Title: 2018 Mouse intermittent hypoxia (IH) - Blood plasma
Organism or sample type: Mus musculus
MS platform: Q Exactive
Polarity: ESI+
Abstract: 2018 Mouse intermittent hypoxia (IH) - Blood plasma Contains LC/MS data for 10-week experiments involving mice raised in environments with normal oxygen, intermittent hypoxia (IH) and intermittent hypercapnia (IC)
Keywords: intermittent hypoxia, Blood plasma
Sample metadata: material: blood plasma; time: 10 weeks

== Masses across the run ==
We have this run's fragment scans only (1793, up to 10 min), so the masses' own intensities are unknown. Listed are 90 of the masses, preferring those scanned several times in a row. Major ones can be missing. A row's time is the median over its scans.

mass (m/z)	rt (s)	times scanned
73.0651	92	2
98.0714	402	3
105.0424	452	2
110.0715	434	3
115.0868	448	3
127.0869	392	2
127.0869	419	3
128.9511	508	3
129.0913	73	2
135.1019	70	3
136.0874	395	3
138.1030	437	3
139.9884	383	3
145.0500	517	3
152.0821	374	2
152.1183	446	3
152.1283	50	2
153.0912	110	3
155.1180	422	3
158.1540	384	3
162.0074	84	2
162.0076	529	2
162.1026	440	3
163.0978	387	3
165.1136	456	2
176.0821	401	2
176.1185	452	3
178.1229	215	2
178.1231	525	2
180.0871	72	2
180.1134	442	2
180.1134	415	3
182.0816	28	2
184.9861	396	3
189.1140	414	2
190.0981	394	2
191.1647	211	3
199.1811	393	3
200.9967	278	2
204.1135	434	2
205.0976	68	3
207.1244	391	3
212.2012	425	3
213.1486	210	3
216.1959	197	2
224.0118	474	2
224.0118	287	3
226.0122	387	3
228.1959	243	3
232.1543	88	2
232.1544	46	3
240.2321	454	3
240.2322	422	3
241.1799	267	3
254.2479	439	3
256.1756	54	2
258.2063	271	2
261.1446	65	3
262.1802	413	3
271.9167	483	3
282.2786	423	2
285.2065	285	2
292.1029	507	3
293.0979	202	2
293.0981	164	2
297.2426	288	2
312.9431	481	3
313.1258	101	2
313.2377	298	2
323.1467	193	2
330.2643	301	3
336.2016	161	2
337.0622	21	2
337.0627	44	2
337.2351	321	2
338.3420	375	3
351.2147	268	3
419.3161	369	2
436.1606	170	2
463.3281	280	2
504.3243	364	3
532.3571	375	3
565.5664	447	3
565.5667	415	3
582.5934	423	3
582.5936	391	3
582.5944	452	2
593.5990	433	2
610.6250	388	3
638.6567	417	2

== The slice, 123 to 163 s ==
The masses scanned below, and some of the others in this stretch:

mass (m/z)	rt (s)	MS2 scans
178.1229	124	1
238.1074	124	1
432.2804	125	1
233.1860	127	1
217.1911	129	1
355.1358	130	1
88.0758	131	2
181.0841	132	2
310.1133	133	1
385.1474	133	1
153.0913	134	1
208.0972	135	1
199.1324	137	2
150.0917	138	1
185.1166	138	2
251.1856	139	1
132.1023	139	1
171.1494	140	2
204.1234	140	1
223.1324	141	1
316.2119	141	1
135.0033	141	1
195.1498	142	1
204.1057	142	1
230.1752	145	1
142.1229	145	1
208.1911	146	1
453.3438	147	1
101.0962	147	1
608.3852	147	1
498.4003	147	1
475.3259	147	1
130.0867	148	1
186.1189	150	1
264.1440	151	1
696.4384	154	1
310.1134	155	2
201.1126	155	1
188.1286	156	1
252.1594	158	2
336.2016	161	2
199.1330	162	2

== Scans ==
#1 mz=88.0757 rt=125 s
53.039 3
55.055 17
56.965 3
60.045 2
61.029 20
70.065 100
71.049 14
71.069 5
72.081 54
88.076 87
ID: Likely formula C4H9NO ([M+H]+, ion C4H10NO+). Estimated probability 0.94.
Peak assignments:
- m/z 70.065 C4H8N+ loss of H2O
- m/z 71.049 C4H7O+ loss of NH3
- m/z 88.076 C4H10NO+ (precursor)
Chance of each structure for C4H9NO [M+H]+:
- Isobutyramide, CC(C)C(N)=O (0.39)
- 3-aminobutan-2-one, CC(=O)C(C)N (0.05)
- other (0.56)

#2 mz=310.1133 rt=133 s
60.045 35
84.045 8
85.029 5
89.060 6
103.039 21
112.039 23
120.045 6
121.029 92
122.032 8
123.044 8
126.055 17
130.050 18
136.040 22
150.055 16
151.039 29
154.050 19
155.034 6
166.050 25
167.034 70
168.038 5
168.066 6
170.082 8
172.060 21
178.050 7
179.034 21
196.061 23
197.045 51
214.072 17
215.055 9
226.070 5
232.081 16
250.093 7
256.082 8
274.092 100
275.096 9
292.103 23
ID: Neutral formula C11H19NO9 ([M+H]+); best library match N-acetylneuraminate, SMILES CC(O)=NC1C(O)CC(O)(C(=O)O)OC1C(O)C(O)CO. Could also be Aceneuramic acid (CC(=O)NC(C(O)CC(=O)C(=O)O)C(O)C(O)C(O)CO). Belongs to Organic oxygen compounds / Organooxygen compounds.
Peak assignments:
- m/z 60.045 C2H6NO+
- m/z 84.045 C4H6NO+
- m/z 85.029 C4H5O2+
- m/z 103.039 C4H7O3+
- m/z 112.039 C5H6NO2+
- m/z 120.045 C7H6NO+
- m/z 121.029 C7H5O2+
- m/z 123.044 C7H7O2+
- m/z 126.055 C6H8NO2+
- m/z 130.050 C5H8NO3+
- m/z 136.040 C7H6NO2+
- m/z 150.055 C8H8NO2+
- m/z 151.039 C8H7O3+
- m/z 154.050 C7H8NO3+
- m/z 155.034 C7H7O4+
- m/z 166.050 C8H8NO3+
- m/z 167.034 C8H7O4+
- m/z 168.066 C8H10NO3+
- m/z 170.082 C8H12NO3+
- m/z 172.060 C7H10NO4+
- m/z 178.050 C9H8NO3+
- m/z 179.034 C9H7O4+
- m/z 196.061 C9H10NO4+
- m/z 197.045 C9H9O5+
- m/z 214.072 C9H12NO5+
- m/z 215.055 C9H11O6+
- m/z 232.081 C9H14NO6+ loss of C2H6O3
- m/z 250.093 C9H16NO7+ loss of C2H4O2
- m/z 256.082 C11H14NO6+ loss of 3 H2O
- m/z 274.092 C11H16NO7+ loss of 2 H2O
- m/z 292.103 C11H18NO8+ loss of H2O

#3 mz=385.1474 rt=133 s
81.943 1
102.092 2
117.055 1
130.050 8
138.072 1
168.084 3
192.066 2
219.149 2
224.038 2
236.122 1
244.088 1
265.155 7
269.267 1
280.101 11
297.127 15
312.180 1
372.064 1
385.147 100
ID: Small ions: 130.050 C5H8NO3+, 117.055 C5H9O3+, 102.092 C5H12NO+. No confident formula. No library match.

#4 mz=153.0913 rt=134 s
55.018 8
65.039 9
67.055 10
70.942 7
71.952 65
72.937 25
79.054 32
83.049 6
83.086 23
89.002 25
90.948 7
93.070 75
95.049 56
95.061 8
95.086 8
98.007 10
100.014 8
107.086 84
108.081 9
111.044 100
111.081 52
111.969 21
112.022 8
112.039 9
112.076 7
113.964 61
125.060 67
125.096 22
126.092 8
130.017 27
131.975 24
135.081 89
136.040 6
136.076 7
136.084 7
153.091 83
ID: Composition C9H13O2+; not identified further. Estimated probability 0.99.
Peak assignments:
- m/z 55.018 C3H3O+ loss of C6H10O
- m/z 65.039 C5H5+ loss of C4H8O2
- m/z 67.055 C5H7+ loss of C4H6O2
- m/z 79.054 C6H7+ loss of C3H6O2
- m/z 83.049 C5H7O+ loss of C4H6O
- m/z 83.086 C6H11+ loss of C3H2O2
- m/z 93.070 C7H9+ loss of C2H4O2
- m/z 95.049 C6H7O+ loss of C3H6O
- m/z 95.086 C7H11+ loss of C2H2O2
- m/z 107.086 C8H11+ loss of CH2O2
- m/z 111.044 C6H7O2+ loss of C3H6
- m/z 111.081 C7H11O+ loss of C2H2O
- m/z 125.060 C7H9O2+ loss of C2H4
- m/z 125.096 C8H13O+ loss of CO
- m/z 135.081 C9H11O+ loss of H2O
- m/z 153.091 C9H13O2+ (precursor)

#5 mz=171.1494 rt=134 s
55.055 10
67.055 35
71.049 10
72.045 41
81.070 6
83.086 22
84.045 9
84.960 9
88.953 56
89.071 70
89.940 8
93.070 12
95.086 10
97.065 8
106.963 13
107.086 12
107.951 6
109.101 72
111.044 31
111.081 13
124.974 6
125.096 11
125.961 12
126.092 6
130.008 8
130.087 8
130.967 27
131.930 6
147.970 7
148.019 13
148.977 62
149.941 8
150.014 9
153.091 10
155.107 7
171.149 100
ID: Composition C9H19N2O+; not identified further. Estimated probability 0.96.
Peak assignments:
- m/z 55.055 C4H7+
- m/z 67.055 C5H7+
- m/z 71.049 C4H7O+
- m/z 72.045 C3H6NO+ loss of C6H13N
- m/z 81.070 C6H9+ loss of C3H10N2O
- m/z 83.086 C6H11+ loss of C3H8N2O
- m/z 84.045 C4H6NO+ loss of C5H13N
- m/z 89.071 C3H9N2O+ loss of C6H10
- m/z 93.070 C7H9+
- m/z 95.086 C7H11+ loss of C2H8N2O
- m/z 97.065 C6H9O+ loss of C3H10N2
- m/z 107.086 C8H11+
- m/z 109.101 C8H13+ loss of CH6N2O
- m/z 111.081 C7H11O+ loss of C2H8N2
- m/z 125.096 C8H13O+ loss of CH6N2
- m/z 126.092 C7H12NO+ loss of C2H7N
- m/z 171.149 C9H19N2O+ (precursor)
Chance of each structure for C9H18N2O [M+H]+:
- 3-Cyclohexyl-1,1-dimethylurea, CN(C)C(=O)NC1CCCCC1 (0.37)
- other (0.63)

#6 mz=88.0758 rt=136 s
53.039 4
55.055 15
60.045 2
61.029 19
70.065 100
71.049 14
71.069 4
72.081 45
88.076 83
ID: Likely formula C4H9NO ([M+H]+, ion C4H10NO+). Estimated probability 0.94.
Peak assignments:
- m/z 53.039 C4H5+ loss of H2O + NH3
- m/z 70.065 C4H8N+ loss of H2O
- m/z 71.049 C4H7O+ loss of NH3
- m/z 88.076 C4H10NO+ (precursor)
Chance of each structure for C4H9NO [M+H]+:
- Isobutyramide, CC(C)C(N)=O (0.39)
- 3-aminobutan-2-one, CC(=O)C(C)N (0.05)
- other (0.56)

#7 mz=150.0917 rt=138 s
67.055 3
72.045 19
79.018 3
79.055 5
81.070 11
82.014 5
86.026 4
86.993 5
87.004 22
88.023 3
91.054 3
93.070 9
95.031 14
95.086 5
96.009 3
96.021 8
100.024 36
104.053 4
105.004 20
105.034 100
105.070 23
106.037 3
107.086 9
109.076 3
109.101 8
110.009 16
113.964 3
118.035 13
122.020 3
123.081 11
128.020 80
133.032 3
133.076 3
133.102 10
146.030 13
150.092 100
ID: Composition C9H12NO+; not identified further.

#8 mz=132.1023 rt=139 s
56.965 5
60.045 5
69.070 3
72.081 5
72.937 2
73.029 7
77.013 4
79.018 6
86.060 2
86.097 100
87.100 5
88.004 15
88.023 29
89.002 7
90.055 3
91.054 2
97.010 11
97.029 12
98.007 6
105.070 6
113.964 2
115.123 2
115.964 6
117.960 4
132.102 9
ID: Likely formula C6H13NO2 ([M+H]+, ion C6H14NO2+). Estimated probability 0.95. Likely class: Carboxylic acids and derivatives.
Peak assignments:
- m/z 60.045 C2H6NO+ loss of C4H8O
- m/z 72.081 C4H10N+ loss of C2H4O2
- m/z 73.029 C3H5O2+ loss of C3H9N
- m/z 86.097 C5H12N+ loss of CH2O2
- m/z 132.102 C6H14NO2+ (precursor)
Chance of each structure for C6H13NO2 [M+H]+:
- Leucine, CC(C)CC(N)C(=O)O (0.48)
- Isoleucine, CCC(C)C(N)C(=O)O (0.08)
- Norleucine, CCCCC(N)C(=O)O (0.03)
- other (0.41)

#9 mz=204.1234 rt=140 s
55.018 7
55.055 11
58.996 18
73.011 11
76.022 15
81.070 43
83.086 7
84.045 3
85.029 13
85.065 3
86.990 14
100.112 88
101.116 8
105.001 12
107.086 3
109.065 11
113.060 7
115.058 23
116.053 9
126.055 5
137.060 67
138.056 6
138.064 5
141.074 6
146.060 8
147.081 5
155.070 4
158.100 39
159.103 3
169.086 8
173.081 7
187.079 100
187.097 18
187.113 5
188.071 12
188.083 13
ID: Ion formula probably C9H18NO4+.

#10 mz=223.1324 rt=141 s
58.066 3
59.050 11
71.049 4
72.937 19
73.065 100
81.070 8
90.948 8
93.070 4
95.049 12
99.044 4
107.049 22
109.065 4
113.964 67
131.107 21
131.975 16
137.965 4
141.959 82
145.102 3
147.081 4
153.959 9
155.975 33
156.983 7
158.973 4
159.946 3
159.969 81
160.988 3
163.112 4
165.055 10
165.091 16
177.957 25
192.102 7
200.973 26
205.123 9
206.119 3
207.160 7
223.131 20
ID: Ion formula probably C13H19O3+. Some main peaks are unassigned, so the spectrum may be mixed.

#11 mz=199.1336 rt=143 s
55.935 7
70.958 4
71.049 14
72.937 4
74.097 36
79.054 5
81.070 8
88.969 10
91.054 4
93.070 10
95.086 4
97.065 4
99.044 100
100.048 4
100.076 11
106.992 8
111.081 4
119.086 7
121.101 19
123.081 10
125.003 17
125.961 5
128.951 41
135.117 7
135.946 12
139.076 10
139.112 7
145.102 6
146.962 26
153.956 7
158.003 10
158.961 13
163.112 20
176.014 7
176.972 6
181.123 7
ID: Composition C11H19O3+; not identified further. This ion alone may not settle the call. Estimated probability 0.90.
Peak assignments:
- m/z 71.049 C4H7O+
- m/z 79.054 C6H7+
- m/z 81.070 C6H9+
- m/z 91.054 C7H7+
- m/z 93.070 C7H9+
- m/z 95.086 C7H11+
- m/z 99.044 C5H7O2+
- m/z 119.086 C9H11+
- m/z 121.101 C9H13+ loss of C2H6O3
- m/z 123.081 C8H11O+ loss of C3H8O2
- m/z 135.117 C10H15+ loss of CH2O2 + H2O
- m/z 139.076 C8H11O2+ loss of C3H8O
- m/z 139.112 C9H15O+ loss of C2H4O2
- m/z 145.102 C11H13+ loss of 3 H2O
- m/z 163.112 C11H15O+ loss of 2 H2O
- m/z 181.123 C11H17O2+ loss of H2O

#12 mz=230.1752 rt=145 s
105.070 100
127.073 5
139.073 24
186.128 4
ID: Composition C12H24NO3+; not identified further. Estimated probability 0.99.
Peak assignments:
- m/z 105.070 C8H9+

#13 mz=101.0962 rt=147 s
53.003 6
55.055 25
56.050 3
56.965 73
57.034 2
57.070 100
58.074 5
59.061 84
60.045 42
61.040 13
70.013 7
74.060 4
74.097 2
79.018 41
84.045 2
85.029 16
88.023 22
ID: Likely formula C6H12O ([M+H]+, ion C6H13O+). Some main peaks are unassigned, so the spectrum may be mixed.

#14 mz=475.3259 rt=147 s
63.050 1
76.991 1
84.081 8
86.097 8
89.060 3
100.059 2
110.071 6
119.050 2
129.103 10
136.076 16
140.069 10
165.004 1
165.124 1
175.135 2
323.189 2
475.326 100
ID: [M+Na]+ of C24H44N4O4; best candidate, uncertain: O=C1CCCCC(=O)NCCCCCCNC(=O)CCCCC(=O)NCCCCCCN1. Estimated probability 0.56. Likely class: Lactams. This ion alone may not settle the call.
Peak assignments:
- m/z 84.081 C5H10N+
- m/z 86.097 C5H12N+
- m/z 110.071 C5H8N3+
- m/z 119.050 C8H7O+
- m/z 129.103 C6H13N2O+
- m/z 136.076 C8H10NO+
- m/z 140.069 C5H11NNaO2+
- m/z 165.124 C6H17N2O3+
- m/z 475.326 C24H44N4NaO4+ (precursor)

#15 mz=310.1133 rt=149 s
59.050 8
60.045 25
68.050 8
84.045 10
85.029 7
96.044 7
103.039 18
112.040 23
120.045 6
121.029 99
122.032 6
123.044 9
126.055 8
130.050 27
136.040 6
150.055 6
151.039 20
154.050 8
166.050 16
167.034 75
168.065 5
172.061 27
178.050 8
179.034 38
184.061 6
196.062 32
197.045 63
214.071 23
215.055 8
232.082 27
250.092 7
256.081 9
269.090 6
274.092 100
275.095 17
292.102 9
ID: Putatively N-acetylneuraminate (C11H19NO9, [M+H]+): N(=C(C)O)C1C(O)CC(O)(C(=O)O)OC1C(O)C(O)CO Could also be Aceneuramic acid (CC(=O)NC(C(O)CC(=O)C(=O)O)C(O)C(O)C(O)CO). Compound class: Organic oxygen compounds > Organooxygen compounds.
Peak assignments:
- m/z 60.045 C2H6NO+
- m/z 68.050 C4H6N+
- m/z 84.045 C4H6NO+
- m/z 85.029 C4H5O2+
- m/z 103.039 C4H7O3+
- m/z 112.040 C5H6NO2+
- m/z 120.045 C7H6NO+
- m/z 121.029 C7H5O2+
- m/z 123.044 C7H7O2+
- m/z 126.055 C6H8NO2+
- m/z 130.050 C5H8NO3+
- m/z 136.040 C7H6NO2+
- m/z 150.055 C8H8NO2+
- m/z 151.039 C8H7O3+
- m/z 154.050 C7H8NO3+
- m/z 166.050 C8H8NO3+
- m/z 167.034 C8H7O4+
- m/z 168.065 C8H10NO3+
- m/z 172.061 C7H10NO4+
- m/z 178.050 C9H8NO3+
- m/z 179.034 C9H7O4+
- m/z 184.061 C8H10NO4+
- m/z 196.062 C9H10NO4+
- m/z 197.045 C9H9O5+
- m/z 214.071 C9H12NO5+
- m/z 215.055 C9H11O6+
- m/z 232.082 C9H14NO6+ loss of C2H6O3
- m/z 250.092 C9H16NO7+ loss of C2H4O2
- m/z 256.081 C11H14NO6+ loss of 3 H2O
- m/z 274.092 C11H16NO7+ loss of 2 H2O
- m/z 292.102 C11H18NO8+ loss of H2O

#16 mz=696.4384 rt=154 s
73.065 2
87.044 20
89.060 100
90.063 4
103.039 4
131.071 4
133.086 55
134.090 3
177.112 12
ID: Likely HO-PEG15-OH, OCCOCCOCCOCCOCCOCCOCCOCCOCCOCCOCCOCCOCCOCCOCCO (C30H62O16, [M+NH4]+). Estimated probability 0.89. Likely class: Organooxygen compounds.
Peak assignments:
- m/z 87.044 C4H7O2+
- m/z 89.060 C4H9O2+
- m/z 131.071 C6H11O3+
- m/z 133.086 C6H13O3+
- m/z 177.112 C8H17O4+
Chance of each structure for C30H62O16 [M+NH4]+:
- HO-PEG15-OH, OCCOCCOCCOCCOCCOCCOCCOCCOCCOCCOCCOCCOCCOCCOCCO (0.89)
- other (0.11)

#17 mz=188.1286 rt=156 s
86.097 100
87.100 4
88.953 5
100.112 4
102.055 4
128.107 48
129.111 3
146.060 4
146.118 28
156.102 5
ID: Level 3: related to the [M+H]+ ion of N-acetyl-l-leucine, CC(=O)NC(CC(C)C)C(=O)O, with +CH2 (+14.0157 Da). That gives C9H17NO3 ([M+H]+). Probably one more CH2 (methylated form or homolog); the site is not known. The formula is firmer than the structure.
Peak assignments:
- m/z 86.097 C5H12N+
- m/z 100.112 C6H14N+ loss of C3H4O3
- m/z 128.107 C7H14NO+ loss of C2H4O2
- m/z 146.118 C7H16NO2+ loss of C2H2O
- m/z 156.102 C8H14NO2+ loss of CH4O

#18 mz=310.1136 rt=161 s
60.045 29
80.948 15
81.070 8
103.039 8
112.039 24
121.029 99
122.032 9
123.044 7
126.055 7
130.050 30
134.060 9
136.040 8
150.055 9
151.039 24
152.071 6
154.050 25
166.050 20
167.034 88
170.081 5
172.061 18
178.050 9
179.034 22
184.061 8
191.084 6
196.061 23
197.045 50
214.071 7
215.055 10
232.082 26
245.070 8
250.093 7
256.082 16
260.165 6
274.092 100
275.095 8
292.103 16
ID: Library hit: N-acetylneuraminate; C11H19NO9; [M+H]+; CC(O)=NC1C(O)CC(O)(C(=O)O)OC1C(O)C(O)CO. Could also be Aceneuramic acid (CC(=O)NC(C(O)CC(=O)C(=O)O)C(O)C(O)C(O)CO). (Organic oxygen compounds / Organooxygen compounds).
Peak assignments:
- m/z 60.045 C2H6NO+
- m/z 103.039 C4H7O3+
- m/z 112.039 C5H6NO2+
- m/z 121.029 C7H5O2+
- m/z 123.044 C7H7O2+
- m/z 126.055 C6H8NO2+
- m/z 130.050 C5H8NO3+
- m/z 134.060 C8H8NO+
- m/z 136.040 C7H6NO2+
- m/z 150.055 C8H8NO2+
- m/z 151.039 C8H7O3+
- m/z 152.071 C8H10NO2+
- m/z 154.050 C7H8NO3+
- m/z 166.050 C8H8NO3+
- m/z 167.034 C8H7O4+
- m/z 170.081 C8H12NO3+
- m/z 172.061 C7H10NO4+
- m/z 178.050 C9H8NO3+
- m/z 179.034 C9H7O4+
- m/z 184.061 C8H10NO4+
- m/z 196.061 C9H10NO4+
- m/z 197.045 C9H9O5+
- m/z 214.071 C9H12NO5+
- m/z 215.055 C9H11O6+
- m/z 232.082 C9H14NO6+ loss of C2H6O3
- m/z 250.093 C9H16NO7+ loss of C2H4O2
- m/z 256.082 C11H14NO6+ loss of 3 H2O
- m/z 274.092 C11H16NO7+ loss of 2 H2O
- m/z 292.103 C11H18NO8+ loss of H2O

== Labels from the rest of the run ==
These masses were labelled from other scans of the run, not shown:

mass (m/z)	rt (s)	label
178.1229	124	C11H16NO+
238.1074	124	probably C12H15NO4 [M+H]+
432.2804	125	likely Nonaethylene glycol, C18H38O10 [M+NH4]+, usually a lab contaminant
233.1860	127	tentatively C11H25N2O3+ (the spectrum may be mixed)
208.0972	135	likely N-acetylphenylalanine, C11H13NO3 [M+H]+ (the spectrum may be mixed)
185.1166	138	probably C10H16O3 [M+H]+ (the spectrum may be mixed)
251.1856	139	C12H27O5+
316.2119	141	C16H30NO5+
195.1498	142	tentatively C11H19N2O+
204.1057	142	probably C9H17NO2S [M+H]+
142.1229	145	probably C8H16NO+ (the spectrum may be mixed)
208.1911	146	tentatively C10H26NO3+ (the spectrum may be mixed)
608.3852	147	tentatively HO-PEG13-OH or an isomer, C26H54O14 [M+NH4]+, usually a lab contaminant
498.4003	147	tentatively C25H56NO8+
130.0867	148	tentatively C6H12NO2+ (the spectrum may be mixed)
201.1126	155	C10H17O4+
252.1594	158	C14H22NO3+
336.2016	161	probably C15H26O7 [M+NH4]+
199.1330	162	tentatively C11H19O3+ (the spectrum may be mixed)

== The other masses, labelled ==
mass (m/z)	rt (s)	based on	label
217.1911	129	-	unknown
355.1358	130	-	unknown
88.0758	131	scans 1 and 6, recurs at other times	probably C4H9NO [M+H]+ (perhaps background, or a peak's tail)
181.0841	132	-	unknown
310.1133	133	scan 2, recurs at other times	putatively N-acetylneuraminate or an isomer, C11H19NO9 [M+H]+ (perhaps background, or a peak's tail)
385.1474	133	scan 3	unknown
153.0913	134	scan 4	C9H13O2+
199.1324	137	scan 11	probably C11H19O3+
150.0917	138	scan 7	probably C9H12NO+
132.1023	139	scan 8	probably C6H13NO2 [M+H]+
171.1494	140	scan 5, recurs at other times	C9H19N2O+ (perhaps background, or a peak's tail)
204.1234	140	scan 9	tentatively C9H18NO4+
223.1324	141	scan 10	tentatively C13H19O3+ (the spectrum may be mixed)
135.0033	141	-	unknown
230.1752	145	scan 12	C12H24NO3+
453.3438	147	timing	probably [M+H]+ of the molecule that gives 475.3259 (tentatively O=C1CCCCC(=O)NCCCCCCNC(=O)CCCCC(=O)NCCCCCCN1), usually a lab contaminant
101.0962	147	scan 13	probably C6H12O [M+H]+ (the spectrum may be mixed)
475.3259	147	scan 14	tentatively O=C1CCCCC(=O)NCCCCCCNC(=O)CCCCC(=O)NCCCCCCN1, C24H44N4O4 [M+Na]+, usually a lab contaminant
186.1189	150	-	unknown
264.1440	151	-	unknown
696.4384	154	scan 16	likely HO-PEG15-OH, C30H62O16 [M+NH4]+, usually a lab contaminant
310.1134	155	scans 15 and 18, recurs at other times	putatively N-acetylneuraminate or an isomer, C11H19NO9 [M+H]+ (perhaps background, or a peak's tail)
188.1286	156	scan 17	probably C9H17NO3 [M+H]+

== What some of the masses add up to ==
- At 147 s, 2 masses probably come from one molecule, tentatively O=C1CCCCC(=O)NCCCCCCNC(=O)CCCCC(=O)NCCCCCCN1 (C24H44N4O4), usually a lab contaminant: 475.3259 [M+Na]+ and 453.3438 [M+H]+.